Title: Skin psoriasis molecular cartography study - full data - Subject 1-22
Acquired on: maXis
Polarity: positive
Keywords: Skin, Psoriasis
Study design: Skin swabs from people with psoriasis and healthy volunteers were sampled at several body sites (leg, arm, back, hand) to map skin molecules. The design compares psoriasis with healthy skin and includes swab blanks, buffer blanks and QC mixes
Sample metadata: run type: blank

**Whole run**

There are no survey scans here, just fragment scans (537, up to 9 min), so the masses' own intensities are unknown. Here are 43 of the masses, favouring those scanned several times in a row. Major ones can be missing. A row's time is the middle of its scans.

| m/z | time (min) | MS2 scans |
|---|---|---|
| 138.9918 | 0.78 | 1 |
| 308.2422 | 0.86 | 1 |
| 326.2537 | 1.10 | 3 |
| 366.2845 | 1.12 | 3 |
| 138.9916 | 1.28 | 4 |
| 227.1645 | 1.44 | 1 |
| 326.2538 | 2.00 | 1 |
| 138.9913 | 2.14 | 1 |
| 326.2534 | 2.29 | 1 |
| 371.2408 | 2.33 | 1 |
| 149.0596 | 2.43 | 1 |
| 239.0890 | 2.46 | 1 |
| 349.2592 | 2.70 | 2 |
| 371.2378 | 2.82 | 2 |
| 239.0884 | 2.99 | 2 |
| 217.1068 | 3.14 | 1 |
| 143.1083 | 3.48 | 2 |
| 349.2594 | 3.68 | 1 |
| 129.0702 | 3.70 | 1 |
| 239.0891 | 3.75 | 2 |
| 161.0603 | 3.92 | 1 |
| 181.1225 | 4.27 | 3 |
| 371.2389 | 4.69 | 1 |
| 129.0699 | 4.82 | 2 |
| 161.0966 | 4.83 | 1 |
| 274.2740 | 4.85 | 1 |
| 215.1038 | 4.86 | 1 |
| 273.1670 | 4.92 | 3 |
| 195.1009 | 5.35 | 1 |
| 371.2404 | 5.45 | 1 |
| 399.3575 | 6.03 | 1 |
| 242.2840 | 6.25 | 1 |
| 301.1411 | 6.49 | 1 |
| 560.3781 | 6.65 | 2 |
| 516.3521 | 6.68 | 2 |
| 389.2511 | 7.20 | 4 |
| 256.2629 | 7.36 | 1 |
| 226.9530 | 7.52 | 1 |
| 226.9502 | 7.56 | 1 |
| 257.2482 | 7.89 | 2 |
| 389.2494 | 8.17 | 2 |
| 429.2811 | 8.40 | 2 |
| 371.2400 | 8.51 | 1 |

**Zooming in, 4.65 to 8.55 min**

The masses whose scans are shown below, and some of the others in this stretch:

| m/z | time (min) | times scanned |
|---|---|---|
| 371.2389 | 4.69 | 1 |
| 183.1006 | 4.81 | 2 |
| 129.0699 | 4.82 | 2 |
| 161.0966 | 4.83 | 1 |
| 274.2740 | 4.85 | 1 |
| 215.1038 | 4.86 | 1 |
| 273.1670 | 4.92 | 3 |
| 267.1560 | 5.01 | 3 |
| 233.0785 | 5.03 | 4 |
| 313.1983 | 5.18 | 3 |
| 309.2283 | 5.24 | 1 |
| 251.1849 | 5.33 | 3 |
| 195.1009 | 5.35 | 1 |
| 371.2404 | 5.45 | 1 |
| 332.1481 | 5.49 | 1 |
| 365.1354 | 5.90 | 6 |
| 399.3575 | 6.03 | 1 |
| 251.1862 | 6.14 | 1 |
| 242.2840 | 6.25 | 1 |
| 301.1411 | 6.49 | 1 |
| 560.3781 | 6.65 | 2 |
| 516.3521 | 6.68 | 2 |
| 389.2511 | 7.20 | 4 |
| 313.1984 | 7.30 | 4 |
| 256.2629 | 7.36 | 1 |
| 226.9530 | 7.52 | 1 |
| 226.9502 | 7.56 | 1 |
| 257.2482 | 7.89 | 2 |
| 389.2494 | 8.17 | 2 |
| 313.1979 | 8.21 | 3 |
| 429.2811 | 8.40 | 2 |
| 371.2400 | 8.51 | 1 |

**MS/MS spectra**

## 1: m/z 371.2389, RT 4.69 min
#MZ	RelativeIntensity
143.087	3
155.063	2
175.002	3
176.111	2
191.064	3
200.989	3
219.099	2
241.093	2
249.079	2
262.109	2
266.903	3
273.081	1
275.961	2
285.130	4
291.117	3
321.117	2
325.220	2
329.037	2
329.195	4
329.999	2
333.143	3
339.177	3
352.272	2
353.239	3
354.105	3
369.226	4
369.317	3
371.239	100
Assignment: Best ion formula, uncertain: C18H36NaO6+. Another ion of the same compound would help confirm this.

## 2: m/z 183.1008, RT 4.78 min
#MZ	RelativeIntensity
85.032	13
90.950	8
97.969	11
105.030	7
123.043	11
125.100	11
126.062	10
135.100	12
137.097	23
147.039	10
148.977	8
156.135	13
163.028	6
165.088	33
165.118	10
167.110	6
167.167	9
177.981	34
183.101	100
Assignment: Best ion formula, uncertain: C10H15O3+. This spectrum alone may not be enough to confirm it.

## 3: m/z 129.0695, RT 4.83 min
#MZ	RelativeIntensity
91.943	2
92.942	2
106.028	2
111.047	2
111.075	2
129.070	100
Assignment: Composition C10H9+; not identified further. May be an in-source fragment.

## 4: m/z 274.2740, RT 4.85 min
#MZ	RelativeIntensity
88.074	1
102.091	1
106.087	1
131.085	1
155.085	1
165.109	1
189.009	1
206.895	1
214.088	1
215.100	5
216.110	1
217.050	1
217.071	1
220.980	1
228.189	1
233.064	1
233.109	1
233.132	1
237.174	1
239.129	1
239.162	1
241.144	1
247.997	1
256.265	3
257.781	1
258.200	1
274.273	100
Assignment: Best ion formula, uncertain: C16H36NO2+.

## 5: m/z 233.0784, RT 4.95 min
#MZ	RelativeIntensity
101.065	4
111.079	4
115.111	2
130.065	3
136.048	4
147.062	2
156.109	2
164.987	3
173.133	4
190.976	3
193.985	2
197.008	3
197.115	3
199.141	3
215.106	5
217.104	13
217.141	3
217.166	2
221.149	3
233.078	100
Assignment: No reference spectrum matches. Formula: undetermined. Small ions: 130.065 C9H8N+. Possible markers: 130.065 (indole methylene).

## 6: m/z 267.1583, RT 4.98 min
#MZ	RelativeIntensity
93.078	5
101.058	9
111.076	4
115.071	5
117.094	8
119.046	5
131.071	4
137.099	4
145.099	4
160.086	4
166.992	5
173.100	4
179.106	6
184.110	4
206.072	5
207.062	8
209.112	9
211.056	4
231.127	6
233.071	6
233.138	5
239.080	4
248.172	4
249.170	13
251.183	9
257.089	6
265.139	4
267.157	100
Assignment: Best ion formula, uncertain: C15H23O4+. This scan alone may not settle the call.

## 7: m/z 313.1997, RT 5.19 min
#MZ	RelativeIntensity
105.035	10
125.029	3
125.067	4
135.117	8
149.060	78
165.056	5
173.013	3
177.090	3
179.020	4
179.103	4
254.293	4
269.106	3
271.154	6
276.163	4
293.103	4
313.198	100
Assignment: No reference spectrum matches. Formula candidates: C17H29O5+ 0.19. Small ions: 135.117 C10H15+.

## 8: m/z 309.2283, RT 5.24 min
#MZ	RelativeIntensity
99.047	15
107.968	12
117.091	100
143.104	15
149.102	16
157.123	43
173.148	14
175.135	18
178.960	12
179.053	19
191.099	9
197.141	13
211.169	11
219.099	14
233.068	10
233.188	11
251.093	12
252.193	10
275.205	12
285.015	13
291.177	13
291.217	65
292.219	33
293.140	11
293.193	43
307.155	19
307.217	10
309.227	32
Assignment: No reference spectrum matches. Formula candidates: C16H29N4O2+ 0.45; C15H33O6+ 0.33. Mass differences fit H2O to 291.217.

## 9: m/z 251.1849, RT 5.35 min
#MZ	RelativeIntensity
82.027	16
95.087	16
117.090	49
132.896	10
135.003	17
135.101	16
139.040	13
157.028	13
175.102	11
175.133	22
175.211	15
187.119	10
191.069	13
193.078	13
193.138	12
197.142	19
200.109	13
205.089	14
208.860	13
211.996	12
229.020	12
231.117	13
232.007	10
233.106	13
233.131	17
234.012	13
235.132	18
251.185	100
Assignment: Best ion formula, uncertain: C12H27O5+.

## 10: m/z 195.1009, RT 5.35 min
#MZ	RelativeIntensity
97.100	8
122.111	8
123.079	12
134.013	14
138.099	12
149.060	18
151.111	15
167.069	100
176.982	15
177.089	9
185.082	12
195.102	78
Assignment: Likely formula C11H14O3 ([M+H]+, ion C11H15O3+).
Possible structures for C11H14O3 [M+H]+ (probability): ethyl 3-oxotricyclo[3.3.0.02,8]octane-1-carboxylate, CCOC(=O)C12C3CCC1C2C(=O)C3 (8%); CCOC(=O)C1C2C3CC(=O)C(C3)C12 (3%); other (89%)
Peak formulas, by exact mass: 195.102 = C11H15O3+ precursor; 167.069 = C9H11O3+ (C2H4 lost); 151.111 = C10H15O+ (CO2 lost); 149.060 = C9H9O2+ (C2H6O lost); 123.079 = C8H11O+ (C3H4O2 lost); 97.100 = C7H13+ (C4H2O3 lost)

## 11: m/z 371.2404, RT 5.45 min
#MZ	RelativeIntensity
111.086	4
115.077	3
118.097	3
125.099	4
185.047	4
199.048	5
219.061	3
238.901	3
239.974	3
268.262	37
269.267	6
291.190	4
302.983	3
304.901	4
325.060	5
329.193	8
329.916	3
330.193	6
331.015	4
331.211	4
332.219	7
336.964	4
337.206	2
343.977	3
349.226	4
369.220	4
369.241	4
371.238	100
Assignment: Best ion formula, uncertain: C18H36NaO6+. Another ion of the same compound would help confirm this.

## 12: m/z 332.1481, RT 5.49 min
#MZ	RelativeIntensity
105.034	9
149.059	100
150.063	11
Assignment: [M+NH4]+ of C18H18O5; probably Diethylene glycol dibenzoate, O=C(OCCOCCOC(=O)c1ccccc1)c1ccccc1 or a near isomer.
Possible structures for C18H18O5 [M+NH4]+ (probability): Diethylene glycol dibenzoate, O=C(OCCOCCOC(=O)c1ccccc1)c1ccccc1 (48%); other (52%)
Peak formulas, by exact mass: 149.059 = C9H9O2+; 105.034 = C7H5O+

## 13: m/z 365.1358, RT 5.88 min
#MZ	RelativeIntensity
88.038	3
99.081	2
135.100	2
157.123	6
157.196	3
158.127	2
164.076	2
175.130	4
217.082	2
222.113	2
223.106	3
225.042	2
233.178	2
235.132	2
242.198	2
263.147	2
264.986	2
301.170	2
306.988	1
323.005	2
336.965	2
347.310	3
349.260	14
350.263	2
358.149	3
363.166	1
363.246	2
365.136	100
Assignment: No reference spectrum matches. Formula: undetermined. Small ions: 157.196 C11H25+, 157.123 C9H17O2+, 135.100 C6H15O3+, 99.081 C6H11O+.

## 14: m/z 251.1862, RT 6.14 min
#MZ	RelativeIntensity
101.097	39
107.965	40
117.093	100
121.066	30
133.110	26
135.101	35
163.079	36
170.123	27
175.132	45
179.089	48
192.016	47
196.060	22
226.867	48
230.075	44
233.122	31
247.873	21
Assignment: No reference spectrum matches. Formula: undetermined. Small ions: 135.101 C6H15O3+, 101.097 C6H13O+.

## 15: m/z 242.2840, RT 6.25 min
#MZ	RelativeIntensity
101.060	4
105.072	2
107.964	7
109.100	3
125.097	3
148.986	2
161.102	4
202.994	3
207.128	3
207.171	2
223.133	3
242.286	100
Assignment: Best ion formula, uncertain: C16H36N+.

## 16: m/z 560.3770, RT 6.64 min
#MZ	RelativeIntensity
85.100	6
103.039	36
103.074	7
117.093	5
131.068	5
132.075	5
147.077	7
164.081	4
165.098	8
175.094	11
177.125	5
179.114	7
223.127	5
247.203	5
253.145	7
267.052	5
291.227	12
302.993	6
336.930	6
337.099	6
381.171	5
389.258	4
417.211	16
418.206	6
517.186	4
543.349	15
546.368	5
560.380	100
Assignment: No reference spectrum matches. Formula: undetermined. Mass differences fit NH3 to 543.349. Small ions: 103.039 C4H7O3+, 85.100 C6H13+.

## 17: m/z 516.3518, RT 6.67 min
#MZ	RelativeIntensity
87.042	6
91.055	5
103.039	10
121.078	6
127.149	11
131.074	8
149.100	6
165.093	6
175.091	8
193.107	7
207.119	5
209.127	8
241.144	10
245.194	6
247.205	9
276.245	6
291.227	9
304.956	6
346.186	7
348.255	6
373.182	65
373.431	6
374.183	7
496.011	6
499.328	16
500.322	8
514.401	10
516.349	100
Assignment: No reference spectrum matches. Formula: undetermined. Mass differences fit NH3 to 499.328. Small ions: 103.039 C4H7O3+, 91.055 C7H7+.

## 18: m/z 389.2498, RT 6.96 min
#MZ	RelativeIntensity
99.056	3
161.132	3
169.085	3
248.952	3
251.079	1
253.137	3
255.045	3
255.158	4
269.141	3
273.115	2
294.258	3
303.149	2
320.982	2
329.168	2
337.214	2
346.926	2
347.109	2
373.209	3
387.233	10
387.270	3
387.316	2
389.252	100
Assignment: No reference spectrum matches. Formula: undetermined. Small ions: 161.132 C12H17+, 99.056 C4H7N2O+.

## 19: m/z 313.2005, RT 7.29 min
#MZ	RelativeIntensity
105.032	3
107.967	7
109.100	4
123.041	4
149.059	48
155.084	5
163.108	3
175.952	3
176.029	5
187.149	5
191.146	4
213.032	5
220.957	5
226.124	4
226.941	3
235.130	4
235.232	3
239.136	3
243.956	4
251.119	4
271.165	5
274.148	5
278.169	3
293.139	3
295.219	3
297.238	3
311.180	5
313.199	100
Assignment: Best ion formula, uncertain: C17H29O5+.
Possible structures for C17H28O5 [M+H]+ (probability): Arteether, CCOC1OC2OC3(C)CCC4C(C)CCC(C1C)C24OO3 (24%); COC1OC2OC3(C)CCC4C(C)CCC(C1(C)C)C24OO3 (3%); other (73%)
Peak formulas, by exact mass: 313.199 = C17H29O5+ precursor; 187.149 = C14H19+; 149.059 = C9H9O2+; 109.100 = C8H13+

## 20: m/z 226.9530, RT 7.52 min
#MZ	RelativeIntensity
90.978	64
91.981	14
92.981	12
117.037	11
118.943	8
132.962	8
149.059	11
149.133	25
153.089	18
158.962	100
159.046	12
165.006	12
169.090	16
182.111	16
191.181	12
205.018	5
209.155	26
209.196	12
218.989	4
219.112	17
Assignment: Reads as salt cluster ion. This scan alone may not settle the call.

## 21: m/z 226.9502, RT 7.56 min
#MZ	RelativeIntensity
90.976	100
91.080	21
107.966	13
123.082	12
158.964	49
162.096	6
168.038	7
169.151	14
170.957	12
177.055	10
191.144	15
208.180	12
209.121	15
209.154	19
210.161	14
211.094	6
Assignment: Reads as salt cluster ion. This scan alone may not settle the call.

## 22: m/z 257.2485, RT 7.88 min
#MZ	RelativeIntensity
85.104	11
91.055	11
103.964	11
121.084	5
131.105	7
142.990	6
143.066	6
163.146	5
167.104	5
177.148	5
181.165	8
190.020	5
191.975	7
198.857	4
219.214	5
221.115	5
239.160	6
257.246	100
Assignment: Composition C16H33O2+; not identified further. This scan alone may not settle the call.

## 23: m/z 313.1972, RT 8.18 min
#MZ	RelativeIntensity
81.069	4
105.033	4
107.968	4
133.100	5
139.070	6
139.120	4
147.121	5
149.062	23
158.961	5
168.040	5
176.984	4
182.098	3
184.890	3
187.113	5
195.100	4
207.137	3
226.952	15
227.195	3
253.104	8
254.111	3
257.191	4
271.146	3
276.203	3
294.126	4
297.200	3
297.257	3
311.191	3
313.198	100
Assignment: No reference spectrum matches. Formula: undetermined. Mass differences fit C3H2O3 to 227.195. Small ions: 81.069 C6H9+.

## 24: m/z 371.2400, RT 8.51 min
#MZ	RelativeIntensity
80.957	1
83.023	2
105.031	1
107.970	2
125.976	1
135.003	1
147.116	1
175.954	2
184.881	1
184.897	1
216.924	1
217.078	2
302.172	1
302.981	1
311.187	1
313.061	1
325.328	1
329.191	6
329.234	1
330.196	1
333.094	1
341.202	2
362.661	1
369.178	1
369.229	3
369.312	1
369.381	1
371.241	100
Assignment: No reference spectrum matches. Formula: undetermined. Small ions: 147.116 C11H15+, 83.023 C3H3N2O+.

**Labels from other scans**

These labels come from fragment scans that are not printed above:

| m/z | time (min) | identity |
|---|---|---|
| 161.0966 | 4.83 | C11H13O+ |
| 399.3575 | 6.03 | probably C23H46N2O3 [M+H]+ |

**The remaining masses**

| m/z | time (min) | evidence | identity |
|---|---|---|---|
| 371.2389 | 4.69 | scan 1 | tentatively C18H36NaO6+ |
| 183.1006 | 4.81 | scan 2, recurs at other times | tentatively C10H15O3+ (perhaps background, or a peak's tail) |
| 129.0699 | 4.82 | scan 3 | probably C10H9+ |
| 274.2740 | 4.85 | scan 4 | tentatively C16H36NO2+ |
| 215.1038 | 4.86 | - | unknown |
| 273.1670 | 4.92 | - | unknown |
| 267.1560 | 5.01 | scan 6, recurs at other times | tentatively C15H23O4+ (perhaps background, or a peak's tail) |
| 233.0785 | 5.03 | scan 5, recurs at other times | unknown (perhaps background, or a peak's tail) |
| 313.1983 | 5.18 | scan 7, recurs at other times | unknown (perhaps background, or a peak's tail) |
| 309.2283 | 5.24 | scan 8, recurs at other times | unknown (perhaps background, or a peak's tail) |
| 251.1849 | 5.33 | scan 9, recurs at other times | tentatively C12H27O5+ (perhaps background, or a peak's tail) |
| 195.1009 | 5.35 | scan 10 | probably C11H14O3 [M+H]+ |
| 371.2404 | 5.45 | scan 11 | tentatively C18H36NaO6+ |
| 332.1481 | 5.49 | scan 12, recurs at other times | likely Diethylene glycol dibenzoate or an isomer, C18H18O5 [M+NH4]+, usually a lab contaminant (perhaps background, or a peak's tail) |
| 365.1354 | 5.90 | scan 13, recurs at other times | unknown (perhaps background, or a peak's tail) |
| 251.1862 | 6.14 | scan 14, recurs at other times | unknown (perhaps background, or a peak's tail) |
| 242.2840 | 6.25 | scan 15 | tentatively C16H36N+ |
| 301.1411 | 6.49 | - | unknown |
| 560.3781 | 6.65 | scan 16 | unknown |
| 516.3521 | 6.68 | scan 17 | unknown |
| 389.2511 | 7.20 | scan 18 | unknown |
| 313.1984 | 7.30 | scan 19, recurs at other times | tentatively C17H29O5+ (perhaps background, or a peak's tail) |
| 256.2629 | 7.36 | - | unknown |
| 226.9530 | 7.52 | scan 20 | probably a salt cluster ion |
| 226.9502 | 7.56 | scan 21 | probably a salt cluster ion |
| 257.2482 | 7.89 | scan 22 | probably C16H33O2+ |
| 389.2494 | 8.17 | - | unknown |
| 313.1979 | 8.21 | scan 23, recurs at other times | unknown (perhaps background, or a peak's tail) |
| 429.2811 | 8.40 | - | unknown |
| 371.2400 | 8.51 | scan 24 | unknown |